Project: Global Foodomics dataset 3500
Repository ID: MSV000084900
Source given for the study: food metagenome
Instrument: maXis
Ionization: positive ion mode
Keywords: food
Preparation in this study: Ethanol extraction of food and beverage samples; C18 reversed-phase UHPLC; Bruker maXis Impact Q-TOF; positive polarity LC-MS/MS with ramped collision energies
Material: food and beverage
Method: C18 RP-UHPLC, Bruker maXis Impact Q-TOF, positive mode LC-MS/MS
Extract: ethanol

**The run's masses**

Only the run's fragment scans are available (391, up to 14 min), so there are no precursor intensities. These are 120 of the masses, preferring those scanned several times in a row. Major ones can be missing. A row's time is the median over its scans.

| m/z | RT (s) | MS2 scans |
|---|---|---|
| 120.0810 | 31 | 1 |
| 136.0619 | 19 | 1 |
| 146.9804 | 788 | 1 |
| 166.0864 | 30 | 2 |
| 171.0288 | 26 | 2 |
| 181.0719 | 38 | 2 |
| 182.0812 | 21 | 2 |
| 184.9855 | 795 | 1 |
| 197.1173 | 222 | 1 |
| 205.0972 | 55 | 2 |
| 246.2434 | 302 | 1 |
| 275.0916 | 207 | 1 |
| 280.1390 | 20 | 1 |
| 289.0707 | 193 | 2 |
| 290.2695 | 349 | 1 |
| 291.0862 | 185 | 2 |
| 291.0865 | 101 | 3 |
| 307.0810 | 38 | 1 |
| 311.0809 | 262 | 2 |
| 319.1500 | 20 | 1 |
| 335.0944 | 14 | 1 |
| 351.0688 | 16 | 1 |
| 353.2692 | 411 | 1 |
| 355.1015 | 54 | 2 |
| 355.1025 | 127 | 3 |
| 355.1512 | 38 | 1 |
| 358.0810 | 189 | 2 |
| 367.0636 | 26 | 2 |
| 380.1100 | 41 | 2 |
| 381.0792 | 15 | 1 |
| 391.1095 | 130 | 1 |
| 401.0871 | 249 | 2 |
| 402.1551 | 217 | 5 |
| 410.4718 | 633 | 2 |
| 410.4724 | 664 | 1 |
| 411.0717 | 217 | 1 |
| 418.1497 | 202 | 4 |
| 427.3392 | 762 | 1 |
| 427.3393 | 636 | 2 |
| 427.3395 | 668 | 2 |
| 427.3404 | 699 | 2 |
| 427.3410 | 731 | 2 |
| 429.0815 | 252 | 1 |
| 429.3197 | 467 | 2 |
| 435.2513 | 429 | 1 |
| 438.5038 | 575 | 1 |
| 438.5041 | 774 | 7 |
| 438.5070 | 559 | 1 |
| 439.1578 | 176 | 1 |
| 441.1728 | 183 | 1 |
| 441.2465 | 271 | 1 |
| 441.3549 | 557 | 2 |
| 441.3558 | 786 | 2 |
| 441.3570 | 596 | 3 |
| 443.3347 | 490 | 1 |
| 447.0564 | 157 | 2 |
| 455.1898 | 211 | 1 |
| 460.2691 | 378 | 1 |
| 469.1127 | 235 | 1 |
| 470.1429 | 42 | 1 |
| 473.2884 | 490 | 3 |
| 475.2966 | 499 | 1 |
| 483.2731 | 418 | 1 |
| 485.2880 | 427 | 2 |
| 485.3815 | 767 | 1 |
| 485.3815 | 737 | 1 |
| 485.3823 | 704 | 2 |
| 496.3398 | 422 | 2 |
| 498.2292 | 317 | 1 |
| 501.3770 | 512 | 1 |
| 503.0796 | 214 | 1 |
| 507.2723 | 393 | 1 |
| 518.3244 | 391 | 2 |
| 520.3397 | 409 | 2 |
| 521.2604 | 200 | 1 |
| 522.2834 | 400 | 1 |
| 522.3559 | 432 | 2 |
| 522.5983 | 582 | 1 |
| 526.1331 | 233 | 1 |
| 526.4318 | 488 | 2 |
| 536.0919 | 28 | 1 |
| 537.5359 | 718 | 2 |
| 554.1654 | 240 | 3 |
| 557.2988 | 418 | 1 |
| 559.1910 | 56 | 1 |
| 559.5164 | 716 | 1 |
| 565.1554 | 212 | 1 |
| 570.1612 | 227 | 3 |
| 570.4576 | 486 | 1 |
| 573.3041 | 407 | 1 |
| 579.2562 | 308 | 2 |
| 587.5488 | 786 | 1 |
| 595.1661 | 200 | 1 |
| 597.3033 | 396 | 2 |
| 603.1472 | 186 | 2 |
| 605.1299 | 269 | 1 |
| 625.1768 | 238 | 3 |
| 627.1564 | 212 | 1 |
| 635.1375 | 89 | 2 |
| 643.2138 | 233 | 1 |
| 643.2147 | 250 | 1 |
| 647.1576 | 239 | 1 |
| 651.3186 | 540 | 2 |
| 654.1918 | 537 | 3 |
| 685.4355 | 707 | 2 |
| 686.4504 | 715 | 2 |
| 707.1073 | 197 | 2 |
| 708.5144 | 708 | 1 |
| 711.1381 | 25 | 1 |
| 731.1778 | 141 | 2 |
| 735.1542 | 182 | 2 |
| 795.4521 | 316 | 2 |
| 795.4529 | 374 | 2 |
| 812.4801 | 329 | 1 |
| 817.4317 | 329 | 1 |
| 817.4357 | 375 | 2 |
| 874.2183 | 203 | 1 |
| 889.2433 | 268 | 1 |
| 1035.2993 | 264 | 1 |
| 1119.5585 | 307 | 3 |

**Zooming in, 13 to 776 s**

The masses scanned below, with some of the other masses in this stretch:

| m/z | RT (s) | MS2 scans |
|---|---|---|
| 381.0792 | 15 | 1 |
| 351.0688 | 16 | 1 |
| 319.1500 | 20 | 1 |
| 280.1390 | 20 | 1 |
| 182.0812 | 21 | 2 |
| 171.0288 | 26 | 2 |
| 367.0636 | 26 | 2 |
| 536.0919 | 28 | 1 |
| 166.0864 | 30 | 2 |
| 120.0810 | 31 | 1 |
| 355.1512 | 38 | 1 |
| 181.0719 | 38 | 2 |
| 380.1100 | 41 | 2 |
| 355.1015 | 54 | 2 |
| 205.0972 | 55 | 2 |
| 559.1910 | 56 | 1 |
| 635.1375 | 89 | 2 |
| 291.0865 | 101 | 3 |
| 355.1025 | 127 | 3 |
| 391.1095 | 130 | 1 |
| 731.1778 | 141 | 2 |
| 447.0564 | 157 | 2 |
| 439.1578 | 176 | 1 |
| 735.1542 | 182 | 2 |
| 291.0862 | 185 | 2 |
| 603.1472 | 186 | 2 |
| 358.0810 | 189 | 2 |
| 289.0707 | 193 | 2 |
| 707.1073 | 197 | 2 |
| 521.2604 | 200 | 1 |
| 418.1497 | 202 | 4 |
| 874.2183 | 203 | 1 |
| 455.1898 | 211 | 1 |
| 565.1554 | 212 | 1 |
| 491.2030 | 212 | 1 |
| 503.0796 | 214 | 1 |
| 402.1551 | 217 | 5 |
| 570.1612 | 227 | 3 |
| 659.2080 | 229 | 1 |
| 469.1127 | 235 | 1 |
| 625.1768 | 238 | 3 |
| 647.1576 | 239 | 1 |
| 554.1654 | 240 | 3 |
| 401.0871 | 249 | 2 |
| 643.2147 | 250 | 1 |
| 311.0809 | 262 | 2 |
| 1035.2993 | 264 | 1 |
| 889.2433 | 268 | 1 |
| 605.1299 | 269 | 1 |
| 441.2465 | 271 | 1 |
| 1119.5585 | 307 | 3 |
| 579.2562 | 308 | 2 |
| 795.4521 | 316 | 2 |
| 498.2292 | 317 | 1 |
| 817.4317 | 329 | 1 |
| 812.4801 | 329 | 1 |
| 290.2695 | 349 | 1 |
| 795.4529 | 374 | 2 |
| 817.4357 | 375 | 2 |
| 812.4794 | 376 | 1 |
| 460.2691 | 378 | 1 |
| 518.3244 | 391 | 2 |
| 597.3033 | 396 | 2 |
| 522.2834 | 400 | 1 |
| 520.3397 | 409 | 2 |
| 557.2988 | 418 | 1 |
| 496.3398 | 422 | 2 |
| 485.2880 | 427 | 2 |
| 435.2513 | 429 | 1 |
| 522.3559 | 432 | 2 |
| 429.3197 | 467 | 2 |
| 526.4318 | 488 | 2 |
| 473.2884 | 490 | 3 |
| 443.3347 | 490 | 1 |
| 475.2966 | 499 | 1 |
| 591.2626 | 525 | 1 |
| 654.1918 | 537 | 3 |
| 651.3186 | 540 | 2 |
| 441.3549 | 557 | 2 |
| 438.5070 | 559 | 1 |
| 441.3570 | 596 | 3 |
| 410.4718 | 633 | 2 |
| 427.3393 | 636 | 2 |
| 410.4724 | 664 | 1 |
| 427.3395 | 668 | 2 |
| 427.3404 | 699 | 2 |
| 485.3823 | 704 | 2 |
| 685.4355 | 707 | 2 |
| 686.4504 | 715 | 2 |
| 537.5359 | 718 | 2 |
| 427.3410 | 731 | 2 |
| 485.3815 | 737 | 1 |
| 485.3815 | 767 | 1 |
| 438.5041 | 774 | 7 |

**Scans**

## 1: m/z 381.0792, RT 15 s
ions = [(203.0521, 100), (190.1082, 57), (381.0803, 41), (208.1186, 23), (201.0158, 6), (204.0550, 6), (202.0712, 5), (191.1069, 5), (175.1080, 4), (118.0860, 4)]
Likely formula C15H18O10 ([M+Na]+, ion C15H18NaO10+). A better scan would help confirm this. Confidence 0.72.
Peak formulas, by exact mass:
  191.1069 C12H15O2+
  201.0158 C9H6NaO4+
  203.0521 C6H12NaO6+
  381.0803 precursor

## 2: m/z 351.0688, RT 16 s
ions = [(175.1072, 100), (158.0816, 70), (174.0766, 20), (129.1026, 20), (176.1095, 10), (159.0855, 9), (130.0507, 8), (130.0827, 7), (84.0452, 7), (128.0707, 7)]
Fragments with one fitting formula: 174.0766 C7H12NO4+, 158.0816 C7H12NO3+, 129.1026 C6H13N2O+, 128.0707 C6H10NO2+.

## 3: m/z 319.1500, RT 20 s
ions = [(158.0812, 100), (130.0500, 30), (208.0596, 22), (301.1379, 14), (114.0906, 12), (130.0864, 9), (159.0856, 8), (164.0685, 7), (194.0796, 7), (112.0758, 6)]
Best ion formula, uncertain: C13H23N2O7+. Confidence 0.69.
Peak formulas, by exact mass:
  112.0758 C6H10NO+
  114.0906 C6H12NO+
  130.0500 C5H8NO3+
  130.0864 C6H12NO2+
  158.0812 C7H12NO3+
  208.0596 C10H10NO4+

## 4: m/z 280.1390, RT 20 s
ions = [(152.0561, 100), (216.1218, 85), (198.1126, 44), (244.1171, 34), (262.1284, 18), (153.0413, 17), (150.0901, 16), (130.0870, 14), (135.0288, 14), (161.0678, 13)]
Likely formula C11H21NO7 ([M+H]+, ion C11H22NO7+). A better scan would help confirm this. Confidence 0.92.
Possible structures for C11H21NO7 [M+H]+ (probability):
  0.07 N-(1-Deoxy-1-fructosyl)valine, CC(C)C(NCC1(O)OC(CO)C(O)C1O)C(=O)O
  0.06 CC(C)C(NCC(=O)C(O)C(O)C(O)CO)C(=O)O
  0.05 N-(1-deoxy-fructopyranos-1-yl)-valine betaine, CC(C)C(NCC1(O)OCC(O)C(O)C1O)C(=O)O
  0.82 not listed
Peak formulas, by exact mass:
  130.0870 C6H12NO2+
  135.0288 C4H7O5+
  152.0561 C4H10NO5+
  153.0413 C7H7NO3+•
  198.1126 C10H16NO3+
  262.1284 C11H20NO6+

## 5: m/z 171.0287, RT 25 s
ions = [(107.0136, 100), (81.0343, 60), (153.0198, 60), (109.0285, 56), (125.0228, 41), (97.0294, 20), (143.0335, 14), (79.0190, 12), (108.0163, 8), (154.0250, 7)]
Tentatively Gallic acid, O=C(O)c1cc(O)c(O)c(O)c1 (C7H6O5, [M+H]+). Confidence 0.51. Class: Benzene and substituted derivatives.
Possible structures for C7H6O5 [M+H]+ (probability):
  0.51 Gallic acid, O=C(O)c1cc(O)c(O)c(O)c1
  0.06 7-oxabicyclo[4.2.0]octa-1(6),2,4-triene-4,5,8,8-tetrol, Oc1ccc2c(c1O)OC2(O)O
  0.43 not listed
Peak formulas, by exact mass:
  81.0343 C5H5O+
  97.0294 C5H5O2+
  109.0285 C6H5O2+
  125.0228 C6H5O3+
  143.0335 C6H7O4+

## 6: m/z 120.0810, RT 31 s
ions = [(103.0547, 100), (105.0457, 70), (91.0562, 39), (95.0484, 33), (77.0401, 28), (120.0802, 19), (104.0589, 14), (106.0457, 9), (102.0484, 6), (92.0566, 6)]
Best ion formula, uncertain: C8H10N+. A better scan would help confirm this. Much of the strong signal is not assigned to this ion.

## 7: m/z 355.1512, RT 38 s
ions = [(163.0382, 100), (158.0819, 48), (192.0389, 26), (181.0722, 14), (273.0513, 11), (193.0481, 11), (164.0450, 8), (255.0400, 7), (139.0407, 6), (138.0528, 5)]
Fragments with one fitting formula: 164.0450 C7H6N3O2+, 158.0819 C7H12NO3+. Tentative formulas, best first: C17H19N6O3+, score 0.15.

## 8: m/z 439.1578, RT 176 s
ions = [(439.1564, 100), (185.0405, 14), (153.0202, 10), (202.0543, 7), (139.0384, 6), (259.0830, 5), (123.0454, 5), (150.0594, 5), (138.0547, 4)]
Best ion formula, uncertain: C19H28NaO10+. A better scan would help confirm this.

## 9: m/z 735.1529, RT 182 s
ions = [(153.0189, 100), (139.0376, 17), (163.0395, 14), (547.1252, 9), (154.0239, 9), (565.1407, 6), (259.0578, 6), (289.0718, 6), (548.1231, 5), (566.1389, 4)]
Best ion formula, uncertain: C36H31O17+. Confidence 0.67.
Peak formulas, by exact mass:
  153.0189 C7H5O4+
  163.0395 C9H7O3+
  289.0718 C15H13O6+
  547.1252 C29H23O11+

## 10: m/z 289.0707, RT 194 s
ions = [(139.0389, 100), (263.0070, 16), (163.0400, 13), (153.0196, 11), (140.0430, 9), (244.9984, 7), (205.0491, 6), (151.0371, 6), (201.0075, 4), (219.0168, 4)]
Tentatively Dihydrokaempferol, O=C1c2c(O)cc(O)cc2OC(c2ccc(O)cc2)C1O (C15H12O6, [M+H]+). Confidence 0.70. Class: Flavonoids. A better scan would help confirm this.
Possible structures for C15H12O6 [M+H]+ (probability):
  0.70 Dihydrokaempferol, O=C1c2c(O)cc(O)cc2OC(c2ccc(O)cc2)C1O
  0.30 not listed
Peak formulas, by exact mass:
  139.0389 C7H7O3+
  163.0400 C9H7O3+
  205.0491 C11H9O4+

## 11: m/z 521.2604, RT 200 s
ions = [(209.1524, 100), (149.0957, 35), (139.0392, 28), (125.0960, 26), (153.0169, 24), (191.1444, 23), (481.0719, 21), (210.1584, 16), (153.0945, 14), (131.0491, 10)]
Best ion formula, uncertain: C25H37N4O8+. A better scan would help confirm this. Confidence 0.65.
Possible structures for C25H36N4O8 [M+H]+ (probability):
  0.06 CC(C)CC(NC(=O)C1CCCN1C(=O)C(N)Cc1ccc(O)cc1)C(=O)NC(CCC(=O)O)C(=O)O (in silico)
  0.04 CCC(C)C(NC(=O)C1CCCN1C(=O)C(N)Cc1ccc(O)cc1)C(=O)NC(CCC(=O)O)C(=O)O (in silico)
  0.90 not listed
Peak formulas, by exact mass:
  125.0960 C8H13O+
  131.0491 C9H7O+
  139.0392 C7H7O3+
  149.0957 C10H13O+
  153.0169 C5H3N3O3+•
  209.1524 C11H19N3O+•

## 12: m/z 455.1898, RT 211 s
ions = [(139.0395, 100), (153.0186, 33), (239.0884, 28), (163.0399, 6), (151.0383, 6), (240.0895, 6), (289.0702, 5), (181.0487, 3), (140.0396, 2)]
Best ion formula, uncertain: C20H32NaO10+. Confidence 0.69.
Peak formulas, by exact mass:
  139.0395 C7H7O3+
  151.0383 C8H7O3+
  153.0186 C7H5O4+
  163.0399 C9H7O3+
  239.0884 C10H16NaO5+

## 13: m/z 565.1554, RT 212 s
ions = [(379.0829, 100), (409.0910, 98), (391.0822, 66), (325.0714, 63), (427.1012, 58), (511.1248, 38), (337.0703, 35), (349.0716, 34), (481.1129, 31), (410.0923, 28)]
Composition C26H29O14+; not identified further.

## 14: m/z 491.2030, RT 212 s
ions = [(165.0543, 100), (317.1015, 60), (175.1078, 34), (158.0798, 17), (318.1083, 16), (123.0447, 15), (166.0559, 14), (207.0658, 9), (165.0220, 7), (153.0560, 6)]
Fragments with one fitting formula: 123.0447 C7H7O2+.

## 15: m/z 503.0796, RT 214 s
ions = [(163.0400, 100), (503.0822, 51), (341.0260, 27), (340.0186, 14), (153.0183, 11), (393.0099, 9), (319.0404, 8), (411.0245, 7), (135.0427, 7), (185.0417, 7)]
[M+Na]+ of C21H20O13; a weak lead is Myricetin-3-O-galactoside, O=c1c(OC2OC(CO)C(O)C(O)C2O)c(-c2cc(O)c(O)c(O)c2)oc2cc(O)cc(O)c12 or something close to it. Confidence 0.62.
Possible structures for C21H20O13 [M+Na]+ (probability):
  0.16 Myricetin-3-O-galactoside, O=c1c(OC2OC(CO)C(O)C(O)C2O)c(-c2cc(O)c(O)c(O)c2)oc2cc(O)cc(O)c12
  0.84 not listed
Peak formulas, by exact mass:
  135.0427 C6H8NaO2+
  153.0183 C7H5O4+
  163.0400 C9H7O3+
  185.0417 C6H10NaO5+
  340.0186 C15H9NaO8+•
  341.0260 C15H10NaO8+
  393.0099 C16H9O12+
  503.0822 precursor

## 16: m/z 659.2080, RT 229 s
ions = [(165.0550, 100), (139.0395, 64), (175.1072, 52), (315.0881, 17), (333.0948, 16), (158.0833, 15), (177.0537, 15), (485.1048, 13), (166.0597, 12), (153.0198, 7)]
Best ion formula, uncertain: C31H35N2O14+. Confidence 0.74.
Peak formulas, by exact mass:
  139.0395 C7H7O3+
  158.0833 C10H10N2+•
  165.0550 C9H9O3+
  175.1072 C7H15N2O3+
  315.0881 C20H13NO3+•
  485.1048 C19H21N2O13+

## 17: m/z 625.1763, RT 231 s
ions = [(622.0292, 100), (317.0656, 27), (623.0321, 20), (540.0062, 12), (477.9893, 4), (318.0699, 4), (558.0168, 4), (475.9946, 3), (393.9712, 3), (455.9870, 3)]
Composition C28H33O16+; not identified further. Much of the strong signal is not assigned to this ion.

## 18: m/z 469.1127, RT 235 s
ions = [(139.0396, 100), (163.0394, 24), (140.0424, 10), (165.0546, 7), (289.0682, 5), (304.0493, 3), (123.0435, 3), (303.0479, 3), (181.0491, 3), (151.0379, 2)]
Tentatively Epigallocatechin 3-O-caffeate, O=C(C=Cc1ccc(O)c(O)c1)OC1Cc2c(O)cc(O)cc2OC1c1cc(O)c(O)c(O)c1 (C24H20O10, [M+H]+). Confidence 0.52. Class: Flavonoids.
Possible structures for C24H20O10 [M+H]+ (probability):
  0.52 Epigallocatechin 3-O-caffeate, O=C(C=Cc1ccc(O)c(O)c1)OC1Cc2c(O)cc(O)cc2OC1c1cc(O)c(O)c(O)c1
  0.48 not listed
Peak formulas, by exact mass:
  139.0396 C7H7O3+
  163.0394 C9H7O3+
  165.0546 C9H9O3+

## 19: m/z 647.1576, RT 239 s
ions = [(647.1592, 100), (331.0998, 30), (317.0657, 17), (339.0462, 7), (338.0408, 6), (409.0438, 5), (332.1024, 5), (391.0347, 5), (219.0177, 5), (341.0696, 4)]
Likely formula C28H32O16 ([M+Na]+, ion C28H32NaO16+). Confidence 0.96. Class: Flavonoids.
Possible structures for C28H32O16 [M+Na]+ (probability):
  0.06 Isorhamnetin 3-O-neohesperidoside, COc1cc(-c2oc3cc(O)cc(O)c3c(=O)c2OC2OC(CO)C(O)C(O)C2OC2OC(C)C(O)C(O)C2O)ccc1O
  0.04 7-O-Methylrutin, COc1cc(O)c2c(=O)c(OC3OC(COC4OC(C)C(O)C(O)C4O)C(O)C(O)C3O)c(-c3ccc(O)c(O)c3)oc2c1
  0.90 not listed
Peak formulas, by exact mass:
  317.0657 C16H13O7+
  331.0998 C12H20NaO9+
  338.0408 C16H11NaO7+•
  341.0696 C9H18NaO12+
  647.1592 precursor

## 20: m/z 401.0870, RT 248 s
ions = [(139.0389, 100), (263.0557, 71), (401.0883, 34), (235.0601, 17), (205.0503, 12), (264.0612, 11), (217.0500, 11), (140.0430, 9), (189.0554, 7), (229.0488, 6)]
Likely formula C20H16O9 ([M+H]+, ion C20H17O9+). Confidence 0.92.
Possible structures for C20H16O9 [M+H]+ (probability):
  0.38 Theaflagallin, O=c1cc(C2Oc3cc(O)cc(O)c3CC2O)cc2cc(O)c(O)c(O)c2c1O
  0.32 O=c1ccc2c(C3Oc4cc(O)cc(O)c4CC3O)cc(O)c(O)c2c(O)c1O
  0.30 not listed
Peak formulas, by exact mass:
  139.0389 C7H7O3+
  189.0554 C11H9O3+
  205.0503 C11H9O4+
  217.0500 C12H9O4+
  229.0488 C13H9O4+
  235.0601 C12H11O5+
  263.0557 C13H11O6+
  401.0883 precursor

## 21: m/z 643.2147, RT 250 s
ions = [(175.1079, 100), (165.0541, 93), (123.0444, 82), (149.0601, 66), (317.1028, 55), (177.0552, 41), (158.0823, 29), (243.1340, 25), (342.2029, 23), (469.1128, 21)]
Fragments with one fitting formula: 123.0444 C7H7O2+.

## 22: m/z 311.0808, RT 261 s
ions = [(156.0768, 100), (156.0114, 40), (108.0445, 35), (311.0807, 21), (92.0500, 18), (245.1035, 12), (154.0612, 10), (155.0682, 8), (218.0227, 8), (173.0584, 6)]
[M+H]+ of C12H14N4O4S, probably Sulfadimethoxine, COc1cc(NS(=O)(=O)c2ccc(N)cc2)nc(OC)n1. Confidence 0.79. Class: Benzene and substituted derivatives.
Possible structures for C12H14N4O4S [M+H]+ (probability):
  0.79 Sulfadimethoxine, COc1cc(NS(=O)(=O)c2ccc(N)cc2)nc(OC)n1
  0.09 sulphamoprine, COc1cc(OC)nc(NS(=O)(=O)c2ccc(N)cc2)n1
  0.05 Sulfadoxine, COc1ncnc(NS(=O)(=O)c2ccc(N)cc2)c1OC
  0.07 not listed
Peak formulas, by exact mass:
  92.0500 C6H6N+ (piece *c1ccc(N)cc1)
  108.0445 C6H6NO+
  154.0612 C6H8N3O2+ (piece *Nc1cc(OC)nc(OC)n1)
  156.0114 C6H6NO2S+ (piece *S(=O)(=O)c1ccc(N)cc1)
  156.0768 C6H10N3O2+ (piece *Nc1cc(OC)nc(OC)n1)
  218.0227 C6H8N3O4S+ (piece *S(=O)(=O)Nc1cc(OC)nc(OC)n1)
  245.1035 C12H13N4O2+
  311.0807 precursor

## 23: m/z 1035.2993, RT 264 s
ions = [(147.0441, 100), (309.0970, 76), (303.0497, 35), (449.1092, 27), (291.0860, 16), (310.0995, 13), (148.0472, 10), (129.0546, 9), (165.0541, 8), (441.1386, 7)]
Composition C47H55O26+; not identified further. Confidence 0.98.
Peak formulas, by exact mass:
  129.0546 C6H9O3+
  147.0441 C9H7O2+
  165.0541 C9H9O3+
  291.0860 C15H15O6+
  303.0497 C15H11O7+
  309.0970 C15H17O7+
  441.1386 C20H25O11+
  449.1092 C21H21O11+

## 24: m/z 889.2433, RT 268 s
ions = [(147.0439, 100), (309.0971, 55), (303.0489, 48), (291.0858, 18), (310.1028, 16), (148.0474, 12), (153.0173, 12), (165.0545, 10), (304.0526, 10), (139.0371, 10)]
Composition C41H45O22+; not identified further. Confidence 1.00.
Peak formulas, by exact mass:
  147.0439 C9H7O2+
  165.0545 C9H9O3+
  291.0858 C15H15O6+
  309.0971 C15H17O7+

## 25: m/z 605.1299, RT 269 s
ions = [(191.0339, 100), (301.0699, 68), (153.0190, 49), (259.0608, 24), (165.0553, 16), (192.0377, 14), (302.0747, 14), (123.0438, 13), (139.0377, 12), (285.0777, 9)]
Likely formula C31H24O13 ([M+H]+, ion C31H25O13+). Confidence 0.99.
Possible structures for C31H24O13 [M+H]+ (probability):
  0.13 O=C1CC(c2ccc(O)c(O)c2)c2c(cc(O)c3c2OC(c2ccc(O)c(O)c2)C(OC(=O)c2cc(O)c(O)c(O)c2)C3)O1 (in silico)
  0.04 O=C1CC(c2ccc(O)c(O)c2)c2c(O)cc3c(c2O1)CC(OC(=O)c1cc(O)c(O)c(O)c1)C(c1ccc(O)c(O)c1)O3 (in silico)
  0.83 not listed
Peak formulas, by exact mass:
  123.0438 C7H7O2+
  153.0190 C7H5O4+
  165.0553 C9H9O3+
  191.0339 C10H7O4+
  259.0608 C14H11O5+
  301.0699 C16H13O6+

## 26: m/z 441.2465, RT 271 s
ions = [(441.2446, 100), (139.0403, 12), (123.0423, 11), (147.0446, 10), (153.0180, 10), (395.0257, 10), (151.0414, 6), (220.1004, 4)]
Composition C21H38NaO8+; not identified further. A better scan would help confirm this.

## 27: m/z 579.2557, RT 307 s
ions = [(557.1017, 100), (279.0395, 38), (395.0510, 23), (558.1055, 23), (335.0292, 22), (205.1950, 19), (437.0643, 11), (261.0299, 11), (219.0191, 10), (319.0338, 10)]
No annotation.

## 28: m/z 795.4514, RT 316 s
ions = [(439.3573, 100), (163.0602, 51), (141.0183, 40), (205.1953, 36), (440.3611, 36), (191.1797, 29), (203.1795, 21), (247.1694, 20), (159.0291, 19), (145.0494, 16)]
Zingibroside R1, CC1(C)CCC2(C(=O)O)CCC3(C)C(=CCC4C5(C)CCC(OC6OC(C(=O)O)C(O)C(O)C6OC6OC(CO)C(O)C(O)C6O)C(C)(C)C5CCC43C)C2C1 or a close isomer (C42H66O14, [M+H]+). Confidence 0.95. Class: Prenol lipids.
Possible structures for C42H66O14 [M+H]+ (probability):
  0.18 Zingibroside R1, CC1(C)CCC2(C(=O)O)CCC3(C)C(=CCC4C5(C)CCC(OC6OC(C(=O)O)C(O)C(O)C6OC6OC(CO)C(O)C(O)C6O)C(C)(C)C5CCC43C)C2C1
  0.10 CC1(C)CCC2(C(=O)O)CCC3(C)C(=CCC4C5(C)CCC(OC6OC(C(=O)O)C(O)C(OC7OC(CO)C(O)C(O)C7O)C6O)C(C)(C)C5CCC43C)C2C1
  0.08 Calendulaglycoside E, CC1(C)CCC2(C(=O)O)CCC3(C)C(=CCC4C5(C)CCC(OC6OC(C(=O)O)C(OC7OC(CO)C(O)C(O)C7O)C(O)C6O)C(C)(C)C5CCC43C)C2C1
  0.06 CC1CCC2(C(=O)OC3OC(CO)C(O)C(O)C3O)CCC3(C)C(=CCC4C5(C)CCC(OC6OC(C(=O)O)C(O)C(O)C6O)C(C)(C)C5CCC43C)C2C1C
  0.58 not listed
Peak formulas, by exact mass:
  141.0183 C6H5O4+
  145.0494 C6H9O4+
  159.0291 C6H7O5+
  163.0602 C6H11O5+
  191.1797 C14H23+
  203.1795 C15H23+
  205.1953 C15H25+
  247.1694 C16H23O2+
  439.3573 C30H47O2+

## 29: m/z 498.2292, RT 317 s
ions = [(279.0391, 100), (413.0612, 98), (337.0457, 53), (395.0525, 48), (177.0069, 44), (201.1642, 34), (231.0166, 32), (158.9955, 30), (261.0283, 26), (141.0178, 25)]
Unassigned.

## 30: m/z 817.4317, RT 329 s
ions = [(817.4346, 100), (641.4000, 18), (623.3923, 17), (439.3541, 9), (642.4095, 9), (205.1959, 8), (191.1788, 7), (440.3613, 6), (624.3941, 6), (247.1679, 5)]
Composition C42H66NaO14+; not identified further. Confidence 0.99. Class: Prenol lipids.
Peak formulas, by exact mass:
  191.1788 C14H23+
  205.1959 C15H25+
  247.1679 C14H24NaO2+
  439.3541 C28H48NaO2+
  440.3613 C28H49NaO2+•
  623.3923 C36H56NaO7+
  642.4095 C36H59NaO8+•
  817.4346 precursor

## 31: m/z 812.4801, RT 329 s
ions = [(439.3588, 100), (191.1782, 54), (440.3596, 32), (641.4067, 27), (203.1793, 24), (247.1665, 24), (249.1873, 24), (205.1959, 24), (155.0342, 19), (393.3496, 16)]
Likely Wedelin, CC1(C)CCC2(C(=O)OC3OC(CO)C(O)C(O)C3O)CCC3(C)C(=CCC4C5(C)CCC(OC6OC(C(=O)O)C(O)C(O)C6O)C(C)(C)C5CCC43C)C2C1 or a close isomer (C42H66O14, [M+NH4]+).

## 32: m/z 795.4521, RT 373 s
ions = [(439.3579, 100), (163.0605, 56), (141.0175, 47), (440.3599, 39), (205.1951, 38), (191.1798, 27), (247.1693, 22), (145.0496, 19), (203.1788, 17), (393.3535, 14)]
Zingibroside R1, CC1(C)CCC2(C(=O)O)CCC3(C)C(=CCC4C5(C)CCC(OC6OC(C(=O)O)C(O)C(O)C6OC6OC(CO)C(O)C(O)C6O)C(C)(C)C5CCC43C)C2C1 or a close isomer (C42H66O14, [M+H]+). Confidence 0.95. Class: Prenol lipids.
Possible structures for C42H66O14 [M+H]+ (probability):
  0.18 Zingibroside R1, CC1(C)CCC2(C(=O)O)CCC3(C)C(=CCC4C5(C)CCC(OC6OC(C(=O)O)C(O)C(O)C6OC6OC(CO)C(O)C(O)C6O)C(C)(C)C5CCC43C)C2C1
  0.10 CC1(C)CCC2(C(=O)O)CCC3(C)C(=CCC4C5(C)CCC(OC6OC(C(=O)O)C(O)C(OC7OC(CO)C(O)C(O)C7O)C6O)C(C)(C)C5CCC43C)C2C1
  0.08 Calendulaglycoside E, CC1(C)CCC2(C(=O)O)CCC3(C)C(=CCC4C5(C)CCC(OC6OC(C(=O)O)C(OC7OC(CO)C(O)C(O)C7O)C(O)C6O)C(C)(C)C5CCC43C)C2C1
  0.06 CC1CCC2(C(=O)OC3OC(CO)C(O)C(O)C3O)CCC3(C)C(=CCC4C5(C)CCC(OC6OC(C(=O)O)C(O)C(O)C6O)C(C)(C)C5CCC43C)C2C1C
  0.58 not listed
Peak formulas, by exact mass:
  141.0175 C6H5O4+
  145.0496 C6H9O4+
  163.0605 C6H11O5+
  191.1798 C14H23+
  203.1788 C15H23+
  205.1951 C15H25+
  247.1693 C16H23O2+
  439.3579 C30H47O2+

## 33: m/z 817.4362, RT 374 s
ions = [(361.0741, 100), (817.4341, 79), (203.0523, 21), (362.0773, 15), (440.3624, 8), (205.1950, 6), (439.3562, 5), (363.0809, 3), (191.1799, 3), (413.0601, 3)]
Elutes with scan 32, and together they fit one molecule, C42H66O14, as [M+H]+ there and [M+Na]+ here. Going by this scan only: Formula C42H66O14, ion [M+Na]+. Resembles Olean-12-en-28-oic acid, 3-[(3-O-beta-D-glucopyranosyl-beta-D-glucopyranuronosyl)oxy]-, (3beta)- (CC1(C)CCC2(C(=O)O)CCC3(C)C(=CCC4C5(C)CCC(OC6OC(C(=O)O)C(O)C(OC7OC(CO)C(O)C(O)C7O)C6O)C(C)(C)C5CCC43C)C2C1) but not peak for peak; possibly an isomer. (Lipids and lipid-like molecules > Prenol lipids).
Peak formulas, by exact mass:
  203.0523 C6H12NaO6+
  361.0741 C12H18NaO11+
  817.4341 precursor

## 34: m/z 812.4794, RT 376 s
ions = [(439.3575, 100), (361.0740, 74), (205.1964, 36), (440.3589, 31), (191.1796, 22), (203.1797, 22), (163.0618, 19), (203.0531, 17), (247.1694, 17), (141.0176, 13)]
Elutes with scan 32, and the two masses fit one molecule, C42H66O14, as [M+H]+ there and [M+NH4]+ here. That would make the ion C42H70NO14+.
Peak formulas, by exact mass:
  141.0176 C6H5O4+
  191.1796 C14H23+
  203.1797 C15H23+
  247.1694 C16H23O2+
  439.3575 C30H47O2+

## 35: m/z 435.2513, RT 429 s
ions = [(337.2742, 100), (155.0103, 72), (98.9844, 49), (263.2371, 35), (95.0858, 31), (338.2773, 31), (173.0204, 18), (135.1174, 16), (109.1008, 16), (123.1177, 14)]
Likely formula C21H39O7P ([M+H]+, ion C21H40O7P+). Confidence 0.92. Class: Glycerophospholipids.
Peak formulas, by exact mass:
  95.0858 C7H11+
  98.9844 H4O4P+
  109.1008 C8H13+
  123.1177 C9H15+
  135.1174 C10H15+
  155.0103 C3H8O5P+
  173.0204 C3H10O6P+
  263.2371 C18H31O+
  337.2742 C21H37O3+

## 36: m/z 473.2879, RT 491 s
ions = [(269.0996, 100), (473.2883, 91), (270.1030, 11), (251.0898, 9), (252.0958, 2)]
Likely formula C26H42O6 ([M+Na]+, ion C26H42NaO6+). Confidence 0.97.
Peak formulas, by exact mass:
  251.0898 C11H16NaO5+
  269.0996 C11H18NaO6+
  473.2883 precursor

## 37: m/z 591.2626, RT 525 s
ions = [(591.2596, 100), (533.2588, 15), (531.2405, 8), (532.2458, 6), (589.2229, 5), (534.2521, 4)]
Composition C25H44NaO14+; not identified further. Confidence 0.91.
Peak formulas, by exact mass:
  531.2405 C23H40NaO12+
  591.2596 precursor

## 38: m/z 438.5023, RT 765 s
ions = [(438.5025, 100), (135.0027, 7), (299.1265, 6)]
Best ion formula, uncertain: C30H64N+. A better scan would help confirm this.

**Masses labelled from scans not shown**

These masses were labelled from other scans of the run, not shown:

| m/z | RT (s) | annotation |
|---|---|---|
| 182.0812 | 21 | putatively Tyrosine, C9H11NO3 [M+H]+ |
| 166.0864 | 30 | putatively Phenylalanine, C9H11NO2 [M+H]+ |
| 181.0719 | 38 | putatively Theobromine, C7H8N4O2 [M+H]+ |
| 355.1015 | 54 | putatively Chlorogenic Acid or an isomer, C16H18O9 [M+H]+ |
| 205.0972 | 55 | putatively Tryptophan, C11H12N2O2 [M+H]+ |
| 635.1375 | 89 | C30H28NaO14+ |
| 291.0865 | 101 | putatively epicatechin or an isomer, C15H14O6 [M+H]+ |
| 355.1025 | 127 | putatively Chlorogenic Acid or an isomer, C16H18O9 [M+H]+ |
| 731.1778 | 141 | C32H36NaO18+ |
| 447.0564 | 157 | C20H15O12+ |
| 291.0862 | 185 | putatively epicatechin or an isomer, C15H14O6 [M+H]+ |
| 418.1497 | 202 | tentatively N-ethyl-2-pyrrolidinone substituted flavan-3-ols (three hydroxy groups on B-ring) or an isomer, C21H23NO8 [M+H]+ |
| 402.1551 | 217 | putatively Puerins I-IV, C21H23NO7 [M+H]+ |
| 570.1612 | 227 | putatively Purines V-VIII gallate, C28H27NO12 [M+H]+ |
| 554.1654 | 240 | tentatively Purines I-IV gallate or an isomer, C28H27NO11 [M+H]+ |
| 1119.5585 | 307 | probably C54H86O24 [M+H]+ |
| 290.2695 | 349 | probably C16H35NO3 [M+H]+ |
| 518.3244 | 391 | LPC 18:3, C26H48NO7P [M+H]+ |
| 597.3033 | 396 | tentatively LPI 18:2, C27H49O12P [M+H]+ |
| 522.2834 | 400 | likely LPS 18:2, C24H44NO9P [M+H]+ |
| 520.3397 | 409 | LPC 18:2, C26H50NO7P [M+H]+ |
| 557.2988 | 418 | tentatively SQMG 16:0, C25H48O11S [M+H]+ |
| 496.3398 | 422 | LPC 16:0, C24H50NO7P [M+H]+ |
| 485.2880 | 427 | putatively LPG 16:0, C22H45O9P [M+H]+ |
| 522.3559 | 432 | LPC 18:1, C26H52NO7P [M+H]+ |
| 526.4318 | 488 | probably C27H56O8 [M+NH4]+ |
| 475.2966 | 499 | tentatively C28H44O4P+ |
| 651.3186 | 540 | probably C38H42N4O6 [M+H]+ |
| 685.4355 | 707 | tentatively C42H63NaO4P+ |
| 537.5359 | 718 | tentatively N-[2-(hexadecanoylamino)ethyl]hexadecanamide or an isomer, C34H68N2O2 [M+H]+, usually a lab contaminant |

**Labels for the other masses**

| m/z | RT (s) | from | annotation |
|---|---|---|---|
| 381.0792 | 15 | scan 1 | probably C15H18O10 [M+Na]+ |
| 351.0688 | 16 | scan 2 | no label |
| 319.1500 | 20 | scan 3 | tentatively C13H23N2O7+ |
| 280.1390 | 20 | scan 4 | probably C11H21NO7 [M+H]+ |
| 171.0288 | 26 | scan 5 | tentatively Gallic acid, C7H6O5 [M+H]+ |
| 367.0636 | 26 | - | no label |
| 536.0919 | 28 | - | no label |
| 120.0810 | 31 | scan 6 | tentatively C8H10N+ (the spectrum may be mixed) |
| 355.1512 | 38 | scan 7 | no label |
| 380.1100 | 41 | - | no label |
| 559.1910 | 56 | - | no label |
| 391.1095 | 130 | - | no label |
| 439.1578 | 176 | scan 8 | tentatively C19H28NaO10+ |
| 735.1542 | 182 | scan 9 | tentatively C36H31O17+ |
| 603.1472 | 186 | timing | probably [2M+Na]+ of the molecule that gives 291.0862 (putatively epicatechin or an isomer) |
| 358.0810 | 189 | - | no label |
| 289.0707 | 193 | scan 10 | tentatively Dihydrokaempferol, C15H12O6 [M+H]+ |
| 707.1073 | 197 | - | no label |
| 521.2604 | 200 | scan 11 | tentatively C25H37N4O8+ |
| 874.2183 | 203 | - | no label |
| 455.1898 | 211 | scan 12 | tentatively C20H32NaO10+ |
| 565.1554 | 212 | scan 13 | probably C26H29O14+ |
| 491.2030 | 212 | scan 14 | no label |
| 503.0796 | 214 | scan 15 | tentatively Myricetin-3-O-galactoside or an isomer, C21H20O13 [M+Na]+ |
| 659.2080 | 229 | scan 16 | tentatively C31H35N2O14+ |
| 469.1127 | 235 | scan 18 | tentatively Epigallocatechin 3-O-caffeate, C24H20O10 [M+H]+ |
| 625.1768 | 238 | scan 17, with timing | probably [M+H]+ of the molecule that gives 647.1576 (C28H32O16) |
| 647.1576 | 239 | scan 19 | probably C28H32O16 [M+Na]+ |
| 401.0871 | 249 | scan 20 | probably C20H16O9 [M+H]+ |
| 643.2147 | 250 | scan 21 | no label |
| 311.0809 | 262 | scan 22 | likely Sulfadimethoxine, C12H14N4O4S [M+H]+, often an added standard |
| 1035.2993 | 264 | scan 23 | C47H55O26+ |
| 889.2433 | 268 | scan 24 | C41H45O22+ |
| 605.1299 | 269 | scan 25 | probably C31H24O13 [M+H]+ |
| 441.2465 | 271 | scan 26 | probably C21H38NaO8+ |
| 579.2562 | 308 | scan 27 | no label |
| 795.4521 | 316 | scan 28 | Zingibroside R1 or an isomer, C42H66O14 [M+H]+ |
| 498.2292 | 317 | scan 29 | no label |
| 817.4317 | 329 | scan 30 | C42H66NaO14+ |
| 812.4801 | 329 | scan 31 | likely Wedelin or an isomer, C42H66O14 [M+NH4]+ |
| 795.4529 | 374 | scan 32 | Zingibroside R1 or an isomer, C42H66O14 [M+H]+ |
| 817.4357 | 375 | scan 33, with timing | tentatively Olean-12-en-28-oic acid, 3-[(3-O-beta-D-glucopyranosyl-beta-D-glucopyranuronosyl)oxy]-, (3beta)- or an isomer, C42H66O14 [M+Na]+, though it may just be [M+Na]+ of the molecule that gives 795.4529 (Zingibroside R1 or an isomer) |
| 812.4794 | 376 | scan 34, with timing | probably [M+NH4]+ of the molecule that gives 795.4529 (Zingibroside R1 or an isomer) |
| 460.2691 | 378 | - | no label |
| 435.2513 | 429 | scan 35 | probably C21H39O7P [M+H]+ |
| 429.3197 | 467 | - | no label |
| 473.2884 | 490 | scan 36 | probably C26H42O6 [M+Na]+ |
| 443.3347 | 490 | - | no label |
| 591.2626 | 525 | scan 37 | C25H44NaO14+ |
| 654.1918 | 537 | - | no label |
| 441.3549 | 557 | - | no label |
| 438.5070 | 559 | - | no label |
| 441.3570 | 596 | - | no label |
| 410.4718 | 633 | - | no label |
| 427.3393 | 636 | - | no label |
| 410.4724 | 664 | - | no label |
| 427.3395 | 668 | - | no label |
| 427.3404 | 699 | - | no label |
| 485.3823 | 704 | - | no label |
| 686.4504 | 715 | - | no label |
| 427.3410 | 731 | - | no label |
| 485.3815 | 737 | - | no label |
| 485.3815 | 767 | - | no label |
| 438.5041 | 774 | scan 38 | tentatively C30H64N+ |

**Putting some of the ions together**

- At 185 s, 2 masses probably come from one molecule, putatively epicatechin or an isomer (C15H14O6): 291.0862 [M+H]+ and 603.1472 [2M+Na]+.
- At 239 s, 2 masses probably come from one molecule, C28H32O16: 647.1576 [M+Na]+ and 625.1768 [M+H]+.
- At 374 s, 2 masses probably come from one molecule, Zingibroside R1 or an isomer (C42H66O14): 795.4529 [M+H]+ and 812.4794 [M+NH4]+.